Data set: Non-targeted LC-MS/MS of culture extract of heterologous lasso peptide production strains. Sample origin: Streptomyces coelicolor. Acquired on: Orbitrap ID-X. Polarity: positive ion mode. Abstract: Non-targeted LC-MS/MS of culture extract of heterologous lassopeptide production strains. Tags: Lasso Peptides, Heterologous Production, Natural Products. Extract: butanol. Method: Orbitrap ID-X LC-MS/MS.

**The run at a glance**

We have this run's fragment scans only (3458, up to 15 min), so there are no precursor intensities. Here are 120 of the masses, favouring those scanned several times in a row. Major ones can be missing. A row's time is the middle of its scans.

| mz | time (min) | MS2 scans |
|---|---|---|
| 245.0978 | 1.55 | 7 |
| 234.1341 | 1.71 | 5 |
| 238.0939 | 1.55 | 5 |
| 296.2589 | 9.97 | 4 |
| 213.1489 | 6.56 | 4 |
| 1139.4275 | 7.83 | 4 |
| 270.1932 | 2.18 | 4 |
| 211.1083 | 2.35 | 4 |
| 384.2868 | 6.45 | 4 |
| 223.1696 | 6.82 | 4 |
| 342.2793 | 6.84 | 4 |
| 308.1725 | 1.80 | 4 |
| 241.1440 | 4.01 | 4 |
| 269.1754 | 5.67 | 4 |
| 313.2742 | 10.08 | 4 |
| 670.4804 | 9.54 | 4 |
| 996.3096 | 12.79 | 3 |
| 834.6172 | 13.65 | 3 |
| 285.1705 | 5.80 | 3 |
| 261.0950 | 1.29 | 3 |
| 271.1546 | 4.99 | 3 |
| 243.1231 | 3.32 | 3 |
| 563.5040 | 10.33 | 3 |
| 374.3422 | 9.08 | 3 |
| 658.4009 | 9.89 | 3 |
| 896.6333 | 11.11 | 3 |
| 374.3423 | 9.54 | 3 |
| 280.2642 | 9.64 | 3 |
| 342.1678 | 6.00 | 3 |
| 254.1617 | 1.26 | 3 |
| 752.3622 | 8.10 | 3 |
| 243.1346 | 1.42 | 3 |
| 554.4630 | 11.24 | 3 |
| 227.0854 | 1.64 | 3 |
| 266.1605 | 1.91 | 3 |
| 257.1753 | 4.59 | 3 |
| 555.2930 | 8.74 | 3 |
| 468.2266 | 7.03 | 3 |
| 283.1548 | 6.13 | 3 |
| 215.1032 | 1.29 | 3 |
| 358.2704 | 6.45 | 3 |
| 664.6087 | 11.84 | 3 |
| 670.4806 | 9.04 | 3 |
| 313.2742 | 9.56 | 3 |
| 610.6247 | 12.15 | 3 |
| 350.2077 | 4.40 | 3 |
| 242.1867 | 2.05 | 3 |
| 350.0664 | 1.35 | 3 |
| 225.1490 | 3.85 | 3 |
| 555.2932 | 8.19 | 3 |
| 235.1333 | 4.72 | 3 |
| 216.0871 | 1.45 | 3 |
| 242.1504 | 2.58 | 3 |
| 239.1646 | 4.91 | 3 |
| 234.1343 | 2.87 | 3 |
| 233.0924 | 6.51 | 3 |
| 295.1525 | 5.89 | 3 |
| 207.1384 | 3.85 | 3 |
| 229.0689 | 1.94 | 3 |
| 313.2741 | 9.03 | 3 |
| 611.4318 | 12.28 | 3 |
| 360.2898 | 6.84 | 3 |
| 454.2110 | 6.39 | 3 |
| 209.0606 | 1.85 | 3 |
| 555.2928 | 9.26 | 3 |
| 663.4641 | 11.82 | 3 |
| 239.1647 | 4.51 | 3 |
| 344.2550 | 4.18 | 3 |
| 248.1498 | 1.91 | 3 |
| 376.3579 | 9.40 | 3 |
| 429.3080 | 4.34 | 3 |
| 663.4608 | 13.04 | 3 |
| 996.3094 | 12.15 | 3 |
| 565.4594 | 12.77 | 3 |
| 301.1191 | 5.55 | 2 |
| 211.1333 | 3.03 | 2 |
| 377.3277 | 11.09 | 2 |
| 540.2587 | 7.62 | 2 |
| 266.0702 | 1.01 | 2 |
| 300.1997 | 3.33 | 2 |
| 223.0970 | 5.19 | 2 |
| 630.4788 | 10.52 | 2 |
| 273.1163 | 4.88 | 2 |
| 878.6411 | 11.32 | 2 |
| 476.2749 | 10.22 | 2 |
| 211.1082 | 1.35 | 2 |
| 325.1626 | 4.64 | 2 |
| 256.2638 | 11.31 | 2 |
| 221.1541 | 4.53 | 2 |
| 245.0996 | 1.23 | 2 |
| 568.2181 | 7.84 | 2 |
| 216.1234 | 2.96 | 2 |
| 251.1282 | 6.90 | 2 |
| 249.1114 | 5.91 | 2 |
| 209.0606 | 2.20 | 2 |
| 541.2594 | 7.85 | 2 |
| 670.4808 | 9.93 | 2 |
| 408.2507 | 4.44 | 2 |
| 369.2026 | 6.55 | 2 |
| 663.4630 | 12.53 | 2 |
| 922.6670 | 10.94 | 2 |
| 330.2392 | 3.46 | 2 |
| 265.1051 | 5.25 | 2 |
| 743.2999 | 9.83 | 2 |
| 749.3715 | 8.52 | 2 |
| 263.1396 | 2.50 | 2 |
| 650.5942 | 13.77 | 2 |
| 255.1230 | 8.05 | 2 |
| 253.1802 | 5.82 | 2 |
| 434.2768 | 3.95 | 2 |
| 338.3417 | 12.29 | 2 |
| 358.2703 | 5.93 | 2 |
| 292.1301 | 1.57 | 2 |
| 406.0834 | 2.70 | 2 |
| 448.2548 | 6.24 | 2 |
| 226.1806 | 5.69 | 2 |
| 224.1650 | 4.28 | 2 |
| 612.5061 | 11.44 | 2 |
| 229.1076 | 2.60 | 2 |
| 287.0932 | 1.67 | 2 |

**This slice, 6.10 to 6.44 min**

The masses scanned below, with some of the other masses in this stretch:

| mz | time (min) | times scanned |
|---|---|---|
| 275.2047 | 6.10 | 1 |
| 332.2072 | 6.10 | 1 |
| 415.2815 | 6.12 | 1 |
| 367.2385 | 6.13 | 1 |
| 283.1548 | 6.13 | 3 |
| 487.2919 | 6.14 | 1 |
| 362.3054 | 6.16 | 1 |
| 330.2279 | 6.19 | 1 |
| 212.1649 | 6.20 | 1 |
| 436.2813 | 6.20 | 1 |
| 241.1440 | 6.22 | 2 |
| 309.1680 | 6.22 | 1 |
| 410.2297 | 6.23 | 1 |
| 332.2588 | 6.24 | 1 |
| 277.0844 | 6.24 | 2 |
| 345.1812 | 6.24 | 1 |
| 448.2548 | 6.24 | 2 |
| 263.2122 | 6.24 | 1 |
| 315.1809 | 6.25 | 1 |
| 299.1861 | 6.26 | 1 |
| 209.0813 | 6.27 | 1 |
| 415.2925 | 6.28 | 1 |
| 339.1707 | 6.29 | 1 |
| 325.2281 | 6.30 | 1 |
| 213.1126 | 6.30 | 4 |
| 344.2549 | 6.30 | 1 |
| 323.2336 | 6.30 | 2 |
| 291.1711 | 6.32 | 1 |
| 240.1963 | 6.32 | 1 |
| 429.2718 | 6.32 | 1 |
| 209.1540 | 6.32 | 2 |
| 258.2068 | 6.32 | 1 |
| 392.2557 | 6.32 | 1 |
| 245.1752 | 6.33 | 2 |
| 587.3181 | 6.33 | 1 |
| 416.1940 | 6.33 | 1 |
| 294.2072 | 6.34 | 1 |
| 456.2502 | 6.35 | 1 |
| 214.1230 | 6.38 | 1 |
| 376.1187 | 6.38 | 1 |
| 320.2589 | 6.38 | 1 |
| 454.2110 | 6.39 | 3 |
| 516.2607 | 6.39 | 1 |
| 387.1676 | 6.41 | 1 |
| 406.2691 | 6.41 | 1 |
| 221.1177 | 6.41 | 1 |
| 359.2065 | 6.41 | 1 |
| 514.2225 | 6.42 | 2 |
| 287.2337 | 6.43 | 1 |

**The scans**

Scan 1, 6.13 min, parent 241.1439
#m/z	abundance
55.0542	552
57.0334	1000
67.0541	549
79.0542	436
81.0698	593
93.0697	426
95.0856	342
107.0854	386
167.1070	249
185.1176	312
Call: Ion formula C13H21O4+; adduct and structure open. Confidence 0.96.
Peak assignments: m/z 55.0542 C4H7+ (loss of C9H14O4) | m/z 57.0334 C3H5O+ (loss of C10H16O3) | m/z 67.0541 C5H7+ (loss of C8H14O4) | m/z 79.0542 C6H7+ (loss of C7H14O4) | m/z 81.0698 C6H9+ (loss of C7H12O4) | m/z 93.0697 C7H9+ (loss of C6H12O4) | m/z 95.0856 C7H11+ (loss of C6H10O4) | m/z 107.0854 C8H11+ (loss of C5H10O4) | m/z 167.1070 C10H15O2+ (loss of C3H6O2) | m/z 185.1176 C10H17O3+ (loss of C3H4O)

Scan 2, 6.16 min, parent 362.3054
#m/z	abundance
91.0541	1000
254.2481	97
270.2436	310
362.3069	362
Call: [M]+ of C23H40NO2; probably C[N+](C)(CCCCCCCCCCCCCC(=O)O)Cc1ccccc1 or a near isomer. Confidence 0.80.
Peak assignments: m/z 91.0541 C7H7+ | m/z 254.2481 C16H32NO+ (loss of C7H8O) | m/z 270.2436 C16H32NO2+ (loss of C7H8) | m/z 362.3069 precursor

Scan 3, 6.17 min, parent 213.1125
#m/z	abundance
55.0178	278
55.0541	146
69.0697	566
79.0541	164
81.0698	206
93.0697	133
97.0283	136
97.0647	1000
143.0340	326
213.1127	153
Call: Ion formula C11H17O4+; adduct and structure open. Confidence 1.00.
Peak assignments: m/z 55.0178 C3H3O+ (loss of C8H14O3) | m/z 55.0541 C4H7+ (loss of C7H10O4) | m/z 69.0697 C5H9+ (loss of C6H8O4) | m/z 79.0541 C6H7+ (loss of C5H10O4) | m/z 81.0698 C6H9+ (loss of C5H8O4) | m/z 93.0697 C7H9+ (loss of C4H8O4) | m/z 97.0283 C5H5O2+ (loss of C6H12O2) | m/z 97.0647 C6H9O+ (loss of C5H8O3) | m/z 143.0340 C6H7O4+ (loss of C5H10) | m/z 213.1127 precursor

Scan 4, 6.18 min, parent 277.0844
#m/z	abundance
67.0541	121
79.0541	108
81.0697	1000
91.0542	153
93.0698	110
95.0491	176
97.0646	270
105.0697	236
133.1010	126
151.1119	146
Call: Ion formula probably C13H18KO4+. This ion alone may not settle the call. Confidence 0.54.
Peak assignments: m/z 67.0541 C5H7+ | m/z 79.0541 C6H7+ (loss of C7H11KO4) | m/z 81.0697 C6H9+ (loss of C7H9KO4) | m/z 91.0542 C7H7+ (loss of C6H11KO4) | m/z 93.0698 C7H9+ (loss of C6H9KO4) | m/z 95.0491 C6H7O+ (loss of C7H11KO3) | m/z 97.0646 C6H9O+ (loss of C7H9KO3) | m/z 105.0697 C8H9+ (loss of C5H9KO4) | m/z 133.1010 C10H13+ (loss of C3H5KO4) | m/z 151.1119 C10H15O+ (loss of C3H3KO3)

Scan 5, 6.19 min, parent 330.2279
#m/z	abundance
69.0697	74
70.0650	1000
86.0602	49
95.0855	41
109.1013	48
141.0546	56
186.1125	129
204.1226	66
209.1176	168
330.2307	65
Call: Ion formula probably C17H32NO5+. Confidence 0.64.
Peak assignments: m/z 69.0697 C5H9+ | m/z 70.0650 C4H8N+ | m/z 86.0602 C4H8NO+ | m/z 95.0855 C7H11+ | m/z 109.1013 C8H13+ | m/z 141.0546 C7H9O3+ (loss of C10H23NO2) | m/z 186.1125 C9H16NO3+ (loss of C8H16O2) | m/z 204.1226 C9H18NO4+ (loss of C8H14O) | m/z 330.2307 precursor

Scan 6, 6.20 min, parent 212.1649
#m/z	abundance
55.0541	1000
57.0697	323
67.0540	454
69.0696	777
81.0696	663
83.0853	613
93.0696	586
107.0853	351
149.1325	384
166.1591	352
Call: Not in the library, but it fragments like Azacyclotridecan-2-one (O=C1CCCCCCCCCCCN1) offset by +13.9793 = +O -H2. Formula C12H21NO2, [M+H]+. Suggests CH2 oxidized to a carbonyl. The link is tentative.
Peak assignments: m/z 55.0541 C4H7+ (loss of C8H15NO2) | m/z 57.0697 C4H9+ (loss of C8H13NO2) | m/z 67.0540 C5H7+ (loss of C7H15NO2) | m/z 69.0696 C5H9+ (loss of C7H13NO2) | m/z 81.0696 C6H9+ (loss of C6H13NO2) | m/z 83.0853 C6H11+ (loss of C6H11NO2) | m/z 93.0696 C7H9+ (loss of C5H13NO2) | m/z 107.0853 C8H11+ (loss of C4H11NO2)

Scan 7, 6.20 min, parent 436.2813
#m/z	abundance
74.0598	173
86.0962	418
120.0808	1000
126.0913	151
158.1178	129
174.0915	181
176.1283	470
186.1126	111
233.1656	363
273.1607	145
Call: Ranked ion formulas (unconfirmed): C23H38N3O5+ 0.62; C21H43NO6P+ 0.08. The first would be C23H37N3O5 as [M+H]+. Assuming C23H38N3O5+: peaks explained: 273.1607 C16H21N2O2+, 233.1656 C14H21N2O+, 186.1126 C9H16NO3+, 176.1283 C8H18NO3+, 174.0915 C11H12NO+, 158.1178 C8H16NO2+, 126.0913 C7H12NO+, 120.0808 C8H10N+, 86.0962 C5H12N+, 74.0598 C3H8NO+.

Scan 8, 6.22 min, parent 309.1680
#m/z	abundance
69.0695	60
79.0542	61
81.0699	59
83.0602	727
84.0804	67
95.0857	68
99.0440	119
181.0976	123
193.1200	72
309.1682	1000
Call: Small ions: 99.0440 C5H7O2+, 95.0857 C7H11+, 84.0804 C5H10N+, 83.0602 C4H7N2+, 81.0699 C6H9+, 79.0542 C6H7+, 69.0695 C5H9+.

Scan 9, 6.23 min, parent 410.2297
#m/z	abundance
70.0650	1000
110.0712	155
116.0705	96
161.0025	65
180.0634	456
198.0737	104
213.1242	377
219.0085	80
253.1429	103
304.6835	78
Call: [M+H]+ of C20H31N3O6; probably CC(C)(C)OC(=O)N1CCCC1C(=O)N1CCCC1C(=O)N1CCCC1C(=O)O or a near isomer. Confidence 0.70.
Peak assignments: m/z 70.0650 C4H8N+ | m/z 110.0712 C5H8N3+ | m/z 116.0705 C5H10NO2+ | m/z 213.1242 C10H17N2O3+ (loss of C10H15NO3) | m/z 253.1429 C14H21O4+ (loss of C6H11N3O2)

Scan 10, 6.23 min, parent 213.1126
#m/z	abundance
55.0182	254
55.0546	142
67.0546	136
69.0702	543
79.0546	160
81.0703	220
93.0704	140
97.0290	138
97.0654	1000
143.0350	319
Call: Ion formula C11H17O4+; adduct and structure open. Confidence 1.00.
Peak assignments: m/z 55.0182 C3H3O+ (loss of C8H14O3) | m/z 55.0546 C4H7+ (loss of C7H10O4) | m/z 67.0546 C5H7+ (loss of C6H10O4) | m/z 69.0702 C5H9+ (loss of C6H8O4) | m/z 79.0546 C6H7+ (loss of C5H10O4) | m/z 81.0703 C6H9+ (loss of C5H8O4) | m/z 93.0704 C7H9+ (loss of C4H8O4) | m/z 97.0290 C5H5O2+ (loss of C6H12O2) | m/z 97.0654 C6H9O+ (loss of C5H8O3)

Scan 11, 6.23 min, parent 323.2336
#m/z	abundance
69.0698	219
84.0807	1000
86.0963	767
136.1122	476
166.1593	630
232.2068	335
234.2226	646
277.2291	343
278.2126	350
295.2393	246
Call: Ion formula C18H31N2O3+; adduct and structure open. Confidence 0.98. Class: Carboxylic acids and derivatives.
Peak assignments: m/z 69.0698 C5H9+ | m/z 84.0807 C5H10N+ | m/z 86.0963 C5H12N+ | m/z 136.1122 C9H14N+ (loss of C9H17NO3) | m/z 166.1593 C11H20N+ (loss of C7H11NO3) | m/z 232.2068 C16H26N+ (loss of C2H5NO3)

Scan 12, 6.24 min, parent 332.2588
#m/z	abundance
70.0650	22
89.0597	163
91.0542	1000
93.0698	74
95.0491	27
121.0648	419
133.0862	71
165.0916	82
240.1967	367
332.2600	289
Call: Likely formula C21H34NO2 ([M]+, ion C21H34NO2+). Confidence 0.75.
Peak assignments: m/z 91.0542 C7H7+ | m/z 93.0698 C7H9+ | m/z 121.0648 C8H9O+ | m/z 165.0916 C10H13O2+ (loss of C11H21N) | m/z 240.1967 C14H26NO2+ (loss of C7H8) | m/z 332.2600 precursor

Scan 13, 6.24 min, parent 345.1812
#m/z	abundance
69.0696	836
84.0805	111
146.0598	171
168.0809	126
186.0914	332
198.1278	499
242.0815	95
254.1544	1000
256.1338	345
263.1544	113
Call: Likely formula C19H24N2O4 ([M+H]+, ion C19H25N2O4+). Confidence 0.83.
Peak assignments: m/z 69.0696 C5H9+ | m/z 84.0805 C5H10N+ | m/z 146.0598 C9H8NO+ (loss of C10H17NO3) | m/z 168.0809 C12H10N+ (loss of C7H15NO4) | m/z 186.0914 C12H12NO+ (loss of C7H13NO3) | m/z 198.1278 C14H16N+ (loss of C5H9NO4) | m/z 242.0815 C14H12NO3+ (loss of C5H13NO) | m/z 254.1544 C17H20NO+ (loss of C2H5NO3) | m/z 256.1338 C16H18NO2+ (loss of C3H7NO2) | m/z 263.1544 C18H19N2+

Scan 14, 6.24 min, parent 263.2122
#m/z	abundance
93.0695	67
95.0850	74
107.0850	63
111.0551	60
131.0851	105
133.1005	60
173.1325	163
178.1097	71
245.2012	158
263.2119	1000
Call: Ion formula probably C16H27N2O+. Confidence 0.62.
Peak assignments: m/z 93.0695 C7H9+ (loss of C9H18N2O) | m/z 95.0850 C7H11+ (loss of C9H16N2O) | m/z 107.0850 C8H11+ (loss of C8H16N2O) | m/z 111.0551 C5H7N2O+ (loss of C11H20) | m/z 131.0851 C10H11+ (loss of C6H16N2O) | m/z 133.1005 C10H13+ (loss of C6H14N2O) | m/z 173.1325 C13H17+ (loss of C3H10N2O) | m/z 178.1097 C10H14N2O+• | m/z 245.2012 C16H25N2+ (loss of H2O) | m/z 263.2119 precursor

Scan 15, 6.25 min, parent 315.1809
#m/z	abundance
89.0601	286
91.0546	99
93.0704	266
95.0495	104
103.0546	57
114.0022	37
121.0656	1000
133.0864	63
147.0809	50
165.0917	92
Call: Likely 2-[2-[2-[2-(2-phenoxyethoxy)ethoxy]ethoxy]ethoxy]ethanol, OCCOCCOCCOCCOCCOc1ccccc1 (C16H26O6, [M+H]+). Confidence 0.71. Class: Phenol ethers.
Peak assignments: m/z 89.0601 C4H9O2+ from *CCOCCO | m/z 91.0546 C7H7+ | m/z 93.0704 C7H9+ | m/z 95.0495 C6H7O+ from *Oc1ccccc1 | m/z 103.0546 C8H7+ | m/z 121.0656 C8H9O+ from *CCOc1ccccc1 | m/z 133.0864 C6H13O3+ from *CCOCCOCCO | m/z 147.0809 C10H11O+ | m/z 165.0917 C10H13O2+ from *CCOCCOc1ccccc1
Chance of each structure for C16H26O6 [M+H]+: 2-[2-[2-[2-(2-phenoxyethoxy)ethoxy]ethoxy]ethoxy]ethanol, OCCOCCOCCOCCOCCOc1ccccc1 (71%) | none of these (29%)

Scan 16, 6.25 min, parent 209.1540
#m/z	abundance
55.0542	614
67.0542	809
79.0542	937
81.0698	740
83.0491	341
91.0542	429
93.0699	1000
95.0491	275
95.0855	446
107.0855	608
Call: Ion formula C13H21O2+; adduct and structure open. Confidence 1.00.
Peak assignments: m/z 55.0542 C4H7+ (loss of C9H14O2) | m/z 67.0542 C5H7+ (loss of C8H14O2) | m/z 79.0542 C6H7+ (loss of C7H14O2) | m/z 81.0698 C6H9+ (loss of C7H12O2) | m/z 83.0491 C5H7O+ (loss of C8H14O) | m/z 91.0542 C7H7+ (loss of C6H14O2) | m/z 93.0699 C7H9+ (loss of C6H12O2) | m/z 95.0491 C6H7O+ (loss of C7H14O) | m/z 95.0855 C7H11+ (loss of C6H10O2) | m/z 107.0855 C8H11+ (loss of C5H10O2)

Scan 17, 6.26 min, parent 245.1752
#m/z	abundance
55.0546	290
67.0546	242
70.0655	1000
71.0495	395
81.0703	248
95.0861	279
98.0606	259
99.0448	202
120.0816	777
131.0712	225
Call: Small ions: 95.0861 C7H11+, 81.0703 C6H9+, 71.0495 C4H7O+, 70.0655 C4H8N+, 67.0546 C5H7+, 55.0546 C4H7+.

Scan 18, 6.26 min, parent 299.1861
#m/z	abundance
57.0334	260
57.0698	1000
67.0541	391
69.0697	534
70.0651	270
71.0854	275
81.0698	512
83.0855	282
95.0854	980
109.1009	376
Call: Small ions: 109.1009 C8H13+, 95.0854 C7H11+, 83.0855 C6H11+, 81.0698 C6H9+, 71.0854 C5H11+, 70.0651 C4H8N+, 69.0697 C5H9+, 67.0541 C5H7+, 57.0698 C4H9+, 57.0334 C3H5O+.

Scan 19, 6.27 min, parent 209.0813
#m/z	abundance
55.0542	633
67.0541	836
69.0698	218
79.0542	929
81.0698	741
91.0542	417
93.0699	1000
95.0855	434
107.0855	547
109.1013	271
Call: Ion formula C11H13O4+; adduct and structure open. Confidence 0.96.
Peak assignments: m/z 55.0542 C4H7+ (loss of C7H6O4) | m/z 67.0541 C5H7+ (loss of C6H6O4) | m/z 69.0698 C5H9+ (loss of C6H4O4) | m/z 79.0542 C6H7+ (loss of C5H6O4) | m/z 81.0698 C6H9+ (loss of C5H4O4) | m/z 91.0542 C7H7+ (loss of C4H6O4) | m/z 93.0699 C7H9+ (loss of C4H4O4) | m/z 95.0855 C7H11+ (loss of C4H2O4) | m/z 107.0855 C8H11+ (loss of C3H2O4) | m/z 109.1013 C8H13+ (loss of C3O4)

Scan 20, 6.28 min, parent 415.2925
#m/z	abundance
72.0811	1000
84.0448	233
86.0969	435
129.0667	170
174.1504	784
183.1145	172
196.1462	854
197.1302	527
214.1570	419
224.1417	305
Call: Small ions: 86.0969 C5H12N+, 84.0448 C4H6NO+, 72.0811 C4H10N+.

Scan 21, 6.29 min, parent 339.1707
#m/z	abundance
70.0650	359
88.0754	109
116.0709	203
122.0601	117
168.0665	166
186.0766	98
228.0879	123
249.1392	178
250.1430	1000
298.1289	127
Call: Ion formula probably C20H23N2O3+. Confidence 0.63.
Peak assignments: m/z 70.0650 C4H8N+ | m/z 88.0754 C4H10NO+ | m/z 116.0709 C5H10NO2+ | m/z 122.0601 C7H8NO+ | m/z 249.1392 C17H17N2+ (loss of C3H6O3) | m/z 250.1430 C14H20NO3+ (loss of C6H3N)

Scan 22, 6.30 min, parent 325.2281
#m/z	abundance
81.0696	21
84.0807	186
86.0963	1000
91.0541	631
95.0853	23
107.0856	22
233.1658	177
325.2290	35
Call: [M]+, C21H29N2O, CC[N+](CC)(CC(=O)Nc1c(C)cccc1C)Cc1ccccc1, Denatonium [level 2]. Belongs to Organic acids and derivatives > Carboxylic acids and derivatives.
Peak assignments: m/z 84.0807 C5H10N+ | m/z 86.0963 C5H12N+ | m/z 91.0541 C7H7+ benzyl/tropylium | m/z 325.2290 precursor

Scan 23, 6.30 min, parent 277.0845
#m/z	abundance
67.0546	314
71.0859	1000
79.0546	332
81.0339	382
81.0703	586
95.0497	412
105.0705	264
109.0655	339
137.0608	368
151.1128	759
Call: Small ions: 95.0497 C6H7O+, 81.0703 C6H9+, 81.0339 C5H5O+, 79.0546 C6H7+, 71.0859 C5H11+, 67.0546 C5H7+.

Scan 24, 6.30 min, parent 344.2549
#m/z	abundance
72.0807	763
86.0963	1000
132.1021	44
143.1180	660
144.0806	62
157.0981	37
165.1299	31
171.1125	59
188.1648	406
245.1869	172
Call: Likely formula C17H33N3O4 ([M+H]+, ion C17H34N3O4+). Confidence 0.72.
Peak assignments: m/z 72.0807 C4H10N+ | m/z 86.0963 C5H12N+ | m/z 132.1021 C6H14NO2+ | m/z 143.1180 C7H15N2O+ | m/z 144.0806 C10H10N+ | m/z 171.1125 C8H15N2O2+ (loss of C9H19NO2) | m/z 188.1648 C10H22NO2+ (loss of C7H12N2O2)
Chance of each structure for C17H33N3O4 [M+H]+: Leu-Val-Ile, CCC(C)C(NC(=O)C(NC(=O)C(N)CC(C)C)C(C)C)C(=O)O (14%) | Val-Ile-Ile, CCC(C)C(NC(=O)C(NC(=O)C(N)C(C)C)C(C)CC)C(=O)O (11%) | Ile-Val-Ile, CCC(C)C(N)C(=O)NC(C(=O)NC(C(=O)O)C(C)CC)C(C)C (10%) | Val-Ile-Leu, CCC(C)C(NC(=O)C(N)C(C)C)C(=O)NC(CC(C)C)C(=O)O (8%) | Ile-Val-Leu, CCC(C)C(N)C(=O)NC(C(=O)NC(CC(C)C)C(=O)O)C(C)C (6%) | none of these (51%)

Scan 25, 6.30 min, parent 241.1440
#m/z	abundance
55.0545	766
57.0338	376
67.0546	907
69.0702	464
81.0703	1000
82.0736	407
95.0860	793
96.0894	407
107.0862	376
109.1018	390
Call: Ion formula C13H21O4+; adduct and structure open. Confidence 0.94.
Peak assignments: m/z 55.0545 C4H7+ (loss of C9H14O4) | m/z 57.0338 C3H5O+ (loss of C10H16O3) | m/z 67.0546 C5H7+ (loss of C8H14O4) | m/z 69.0702 C5H9+ (loss of C8H12O4) | m/z 81.0703 C6H9+ (loss of C7H12O4) | m/z 95.0860 C7H11+ (loss of C6H10O4) | m/z 107.0862 C8H11+ (loss of C5H10O4) | m/z 109.1018 C8H13+ (loss of C5H8O4)

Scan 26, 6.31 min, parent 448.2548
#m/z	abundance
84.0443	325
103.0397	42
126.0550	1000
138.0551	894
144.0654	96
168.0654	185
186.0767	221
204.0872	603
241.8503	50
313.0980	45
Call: Ion formula C21H38NO9+; adduct and structure open. Confidence 0.95. Class: Organooxygen compounds.
Peak assignments: m/z 84.0443 C4H6NO+ | m/z 103.0397 C4H7O3+ | m/z 126.0550 C6H8NO2+ | m/z 138.0551 C7H8NO2+ | m/z 144.0654 C6H10NO3+ | m/z 168.0654 C8H10NO3+ | m/z 186.0767 C8H12NO4+ | m/z 204.0872 C8H14NO5+

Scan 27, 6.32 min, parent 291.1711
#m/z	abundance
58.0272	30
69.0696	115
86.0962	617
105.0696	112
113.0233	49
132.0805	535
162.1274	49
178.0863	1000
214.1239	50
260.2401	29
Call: Likely formula C16H22N2O3 ([M+H]+, ion C16H23N2O3+). Confidence 0.97. Class: Carboxylic acids and derivatives.
Peak assignments: m/z 69.0696 C5H9+ | m/z 86.0962 C5H12N+ | m/z 105.0696 C8H9+ (loss of C8H14N2O3) | m/z 113.0233 C5H5O3+ (loss of C11H18N2) | m/z 132.0805 C9H10N+ (loss of C7H13NO3) | m/z 162.1274 C11H16N+ (loss of C5H7NO3) | m/z 178.0863 C10H12NO2+ (loss of C6H11NO)
Chance of each structure for C16H22N2O3 [M+H]+: CCC(C)C(N)C(=O)N1Cc2ccccc2CC1C(=O)O (16%) | CC(C)CC(N)C(=O)N1Cc2ccccc2CC1C(=O)O (12%) | none of these (72%)

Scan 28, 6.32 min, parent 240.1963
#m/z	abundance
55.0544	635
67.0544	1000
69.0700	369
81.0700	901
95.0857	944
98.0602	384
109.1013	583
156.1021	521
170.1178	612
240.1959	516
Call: Ion formula C14H26NO2+; adduct and structure open. Confidence 1.00.
Peak assignments: m/z 55.0544 C4H7+ (loss of C10H19NO2) | m/z 67.0544 C5H7+ (loss of C9H19NO2) | m/z 69.0700 C5H9+ (loss of C9H17NO2) | m/z 81.0700 C6H9+ (loss of C8H17NO2) | m/z 95.0857 C7H11+ (loss of C7H15NO2) | m/z 109.1013 C8H13+ (loss of C6H13NO2) | m/z 156.1021 C8H14NO2+ (loss of C6H12) | m/z 170.1178 C9H16NO2+ (loss of C5H10) | m/z 240.1959 precursor

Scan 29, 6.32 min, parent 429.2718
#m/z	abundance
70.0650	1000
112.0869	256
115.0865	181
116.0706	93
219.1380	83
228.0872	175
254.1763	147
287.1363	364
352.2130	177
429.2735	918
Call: Small ions: 116.0706 C5H10NO2+, 115.0865 C5H11N2O+, 112.0869 C5H10N3+, 70.0650 C4H8N+. Ranked ion formulas (unconfirmed): C20H37N4O6+ 0.16.

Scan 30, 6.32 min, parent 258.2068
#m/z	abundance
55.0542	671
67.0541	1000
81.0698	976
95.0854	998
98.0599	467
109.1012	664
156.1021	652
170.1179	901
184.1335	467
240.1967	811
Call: Likely formula C14H27NO3 ([M+H]+, ion C14H28NO3+). Confidence 0.84.
Peak assignments: m/z 55.0542 C4H7+ | m/z 67.0541 C5H7+ (loss of C9H21NO3) | m/z 81.0698 C6H9+ (loss of C8H19NO3) | m/z 95.0854 C7H11+ (loss of C7H17NO3) | m/z 98.0599 C5H8NO+ (loss of C9H20O2) | m/z 109.1012 C8H13+ (loss of C6H15NO3) | m/z 156.1021 C8H14NO2+ (loss of C6H14O) | m/z 170.1179 C9H16NO2+ (loss of C5H12O) | m/z 184.1335 C10H18NO2+ (loss of C4H10O) | m/z 240.1967 C14H26NO2+ (loss of H2O)

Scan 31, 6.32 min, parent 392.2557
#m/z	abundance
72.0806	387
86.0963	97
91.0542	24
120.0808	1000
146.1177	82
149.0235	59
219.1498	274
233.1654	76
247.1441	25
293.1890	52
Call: Likely formula C21H33N3O4 ([M+H]+, ion C21H34N3O4+). Confidence 0.95. Class: Polypeptides.
Peak assignments: m/z 72.0806 C4H10N+ | m/z 86.0963 C5H12N+ | m/z 120.0808 C8H10N+ | m/z 146.1177 C7H16NO2+ | m/z 149.0235 C8H5O3+ | m/z 219.1498 C13H19N2O+ (loss of C8H15NO3) | m/z 233.1654 C14H21N2O+ (loss of C7H13NO3)

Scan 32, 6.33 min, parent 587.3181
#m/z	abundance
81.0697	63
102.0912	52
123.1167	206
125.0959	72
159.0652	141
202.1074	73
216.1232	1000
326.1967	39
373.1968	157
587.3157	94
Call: Small ions: 159.0652 C7H11O4+, 125.0959 C8H13O+, 123.1167 C9H15+, 102.0912 C5H12NO+, 81.0697 C6H9+. Ranked ion formulas (unconfirmed): C28H47N2O11+ 0.45.

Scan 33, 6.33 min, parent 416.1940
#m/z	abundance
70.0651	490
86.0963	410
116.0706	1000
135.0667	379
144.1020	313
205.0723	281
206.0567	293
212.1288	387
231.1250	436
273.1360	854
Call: Likely formula C20H25N5O5 ([M+H]+, ion C20H26N5O5+). Confidence 0.88. Class: Carboxylic acids and derivatives.
Peak assignments: m/z 70.0651 C4H8N+ | m/z 86.0963 C5H12N+ | m/z 116.0706 C5H10NO2+ | m/z 135.0667 C6H7N4+ | m/z 144.1020 C7H14NO2+ | m/z 205.0723 C9H9N4O2+ | m/z 206.0567 C9H8N3O3+ | m/z 212.1288 C11H18NO3+ | m/z 231.1250 C14H17NO2+• | m/z 273.1360 C16H19NO3+•

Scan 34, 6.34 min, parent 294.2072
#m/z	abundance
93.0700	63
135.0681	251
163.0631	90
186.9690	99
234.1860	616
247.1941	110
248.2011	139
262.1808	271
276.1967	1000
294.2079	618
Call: Likely formula C17H27NO3 ([M+H]+, ion C17H28NO3+). Confidence 0.76.
Peak assignments: m/z 93.0700 C7H9+ | m/z 135.0681 C8H9NO+• | m/z 234.1860 C15H24NO+ (loss of C2H4O2) | m/z 248.2011 C16H26NO+ (loss of CH2O2) | m/z 262.1808 C16H24NO2+ (loss of CH4O) | m/z 276.1967 C17H26NO2+ (loss of H2O) | m/z 294.2079 precursor

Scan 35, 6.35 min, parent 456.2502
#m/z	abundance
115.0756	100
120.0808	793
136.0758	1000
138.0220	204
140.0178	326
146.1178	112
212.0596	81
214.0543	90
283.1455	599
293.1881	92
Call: Likely formula C25H33N3O5 ([M+H]+, ion C25H34N3O5+). Confidence 0.95.
Peak assignments: m/z 115.0756 C6H11O2+ | m/z 120.0808 C8H10N+ | m/z 136.0758 C8H10NO+ | m/z 146.1178 C7H16NO2+
Chance of each structure for C25H33N3O5 [M+H]+: COC(=O)C(CC(C)C)NC(=O)C(Cc1ccccc1)NC(=O)C(N)Cc1ccc(O)cc1 (in silico) (12%) | CCC(C)C(NC(=O)C(Cc1ccccc1)NC(=O)C(N)Cc1ccc(O)cc1)C(=O)OC (in silico) (3%) | none of these (85%)

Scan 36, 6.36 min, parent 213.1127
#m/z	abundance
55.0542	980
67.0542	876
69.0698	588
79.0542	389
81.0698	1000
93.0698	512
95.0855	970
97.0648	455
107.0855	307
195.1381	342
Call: Ion formula C11H17O4+; adduct and structure open. Confidence 1.00.
Peak assignments: m/z 55.0542 C4H7+ (loss of C7H10O4) | m/z 67.0542 C5H7+ (loss of C6H10O4) | m/z 69.0698 C5H9+ (loss of C6H8O4) | m/z 79.0542 C6H7+ (loss of C5H10O4) | m/z 81.0698 C6H9+ (loss of C5H8O4) | m/z 93.0698 C7H9+ (loss of C4H8O4) | m/z 95.0855 C7H11+ (loss of C4H6O4) | m/z 97.0648 C6H9O+ (loss of C5H8O3) | m/z 107.0855 C8H11+ (loss of C3H6O4)

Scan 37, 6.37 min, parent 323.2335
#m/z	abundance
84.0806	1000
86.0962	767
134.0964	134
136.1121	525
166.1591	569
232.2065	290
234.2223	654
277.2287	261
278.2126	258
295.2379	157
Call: Ion formula C18H31N2O3+; adduct and structure open. Confidence 0.98. Class: Carboxylic acids and derivatives.
Peak assignments: m/z 84.0806 C5H10N+ | m/z 86.0962 C5H12N+ | m/z 134.0964 C9H12N+ (loss of C9H19NO3) | m/z 136.1121 C9H14N+ (loss of C9H17NO3) | m/z 166.1591 C11H20N+ (loss of C7H11NO3) | m/z 232.2065 C16H26N+ (loss of C2H5NO3) | m/z 234.2223 C16H28N+ (loss of C2H3NO3) | m/z 295.2379 C17H31N2O2+ (loss of CO)

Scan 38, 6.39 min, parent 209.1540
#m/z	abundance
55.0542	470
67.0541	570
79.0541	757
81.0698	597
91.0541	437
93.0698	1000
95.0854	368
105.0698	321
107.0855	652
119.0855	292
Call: Ion formula C13H21O2+; adduct and structure open. Confidence 1.00.
Peak assignments: m/z 55.0542 C4H7+ (loss of C9H14O2) | m/z 67.0541 C5H7+ (loss of C8H14O2) | m/z 79.0541 C6H7+ (loss of C7H14O2) | m/z 81.0698 C6H9+ (loss of C7H12O2) | m/z 91.0541 C7H7+ (loss of C6H14O2) | m/z 93.0698 C7H9+ (loss of C6H12O2) | m/z 95.0854 C7H11+ (loss of C6H10O2) | m/z 105.0698 C8H9+ (loss of C5H12O2) | m/z 107.0855 C8H11+ (loss of C5H10O2) | m/z 119.0855 C9H11+ (loss of C4H10O2)

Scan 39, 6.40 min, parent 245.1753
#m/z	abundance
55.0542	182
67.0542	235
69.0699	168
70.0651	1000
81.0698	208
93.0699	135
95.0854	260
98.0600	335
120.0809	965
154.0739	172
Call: Small ions: 120.0809 C8H10N+, 95.0854 C7H11+, 81.0698 C6H9+, 70.0651 C4H8N+, 69.0699 C5H9+, 67.0542 C5H7+, 55.0542 C4H7+.

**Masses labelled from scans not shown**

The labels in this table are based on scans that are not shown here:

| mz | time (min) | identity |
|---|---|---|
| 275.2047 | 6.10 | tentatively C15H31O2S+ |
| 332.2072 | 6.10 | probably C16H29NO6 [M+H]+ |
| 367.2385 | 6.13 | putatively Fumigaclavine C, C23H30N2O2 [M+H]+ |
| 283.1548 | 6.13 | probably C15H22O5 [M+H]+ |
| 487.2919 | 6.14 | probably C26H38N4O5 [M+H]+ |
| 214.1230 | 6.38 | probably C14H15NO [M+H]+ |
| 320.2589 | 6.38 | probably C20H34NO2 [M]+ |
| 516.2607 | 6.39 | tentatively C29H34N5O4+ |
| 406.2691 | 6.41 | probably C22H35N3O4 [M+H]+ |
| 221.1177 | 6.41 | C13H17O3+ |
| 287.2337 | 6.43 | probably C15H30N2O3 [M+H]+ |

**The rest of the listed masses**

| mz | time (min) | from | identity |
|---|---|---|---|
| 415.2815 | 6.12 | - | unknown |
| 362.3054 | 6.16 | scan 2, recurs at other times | likely C[N+](C)(CCCCCCCCCCCCCC(=O)O)Cc1ccccc1 or an isomer, C23H40NO2 [M]+ (perhaps background, or a peak's tail) |
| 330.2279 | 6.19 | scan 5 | tentatively C17H32NO5+ |
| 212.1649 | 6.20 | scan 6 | probably C12H21NO2 [M+H]+ |
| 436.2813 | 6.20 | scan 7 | unknown |
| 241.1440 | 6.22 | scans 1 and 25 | C13H21O4+ |
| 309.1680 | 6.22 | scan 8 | unknown |
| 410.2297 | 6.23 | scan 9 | likely CC(C)(C)OC(=O)N1CCCC1C(=O)N1CCCC1C(=O)N1CCCC1C(=O)O or an isomer, C20H31N3O6 [M+H]+ |
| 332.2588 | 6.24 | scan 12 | probably C21H34NO2 [M]+ |
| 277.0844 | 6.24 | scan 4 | tentatively C13H18KO4+ |
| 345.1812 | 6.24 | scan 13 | probably C19H24N2O4 [M+H]+ |
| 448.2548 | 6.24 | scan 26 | C21H38NO9+ |
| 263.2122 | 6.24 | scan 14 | tentatively C16H27N2O+ |
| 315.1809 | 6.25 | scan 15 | likely 2-[2-[2-[2-(2-phenoxyethoxy)ethoxy]ethoxy]ethoxy]ethanol, C16H26O6 [M+H]+, usually a lab contaminant |
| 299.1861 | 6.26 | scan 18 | unknown |
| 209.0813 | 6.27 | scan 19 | C11H13O4+ |
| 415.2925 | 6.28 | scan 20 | unknown |
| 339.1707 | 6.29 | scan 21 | tentatively C20H23N2O3+ |
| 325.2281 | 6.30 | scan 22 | putatively Denatonium, C21H29N2O [M]+, usually a lab contaminant |
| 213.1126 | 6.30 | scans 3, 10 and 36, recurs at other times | C11H17O4+ (perhaps background, or a peak's tail) |
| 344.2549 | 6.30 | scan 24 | probably C17H33N3O4 [M+H]+ |
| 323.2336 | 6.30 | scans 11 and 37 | C18H31N2O3+ |
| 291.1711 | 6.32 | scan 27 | probably C16H22N2O3 [M+H]+ |
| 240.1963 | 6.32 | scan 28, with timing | probably [M+H-H2O]+ of the molecule that gives 258.2068 (C14H27NO3) |
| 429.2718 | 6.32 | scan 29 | unknown |
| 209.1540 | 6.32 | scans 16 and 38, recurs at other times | C13H21O2+ (perhaps background, or a peak's tail) |
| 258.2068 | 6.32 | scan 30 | probably C14H27NO3 [M+H]+ |
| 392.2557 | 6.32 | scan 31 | probably C21H33N3O4 [M+H]+ |
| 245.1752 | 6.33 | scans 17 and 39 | unknown |
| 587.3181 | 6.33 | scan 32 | unknown |
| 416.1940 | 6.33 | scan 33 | probably C20H25N5O5 [M+H]+ |
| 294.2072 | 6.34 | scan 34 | probably C17H27NO3 [M+H]+ |
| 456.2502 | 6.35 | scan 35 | probably C25H33N3O5 [M+H]+ |
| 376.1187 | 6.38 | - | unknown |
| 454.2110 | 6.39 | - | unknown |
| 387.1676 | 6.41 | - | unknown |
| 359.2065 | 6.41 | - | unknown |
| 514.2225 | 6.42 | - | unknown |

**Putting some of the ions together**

- At 6.32 min, 2 masses probably come from one molecule, C14H27NO3: 258.2068 [M+H]+ and 240.1963 [M+H-H2O]+.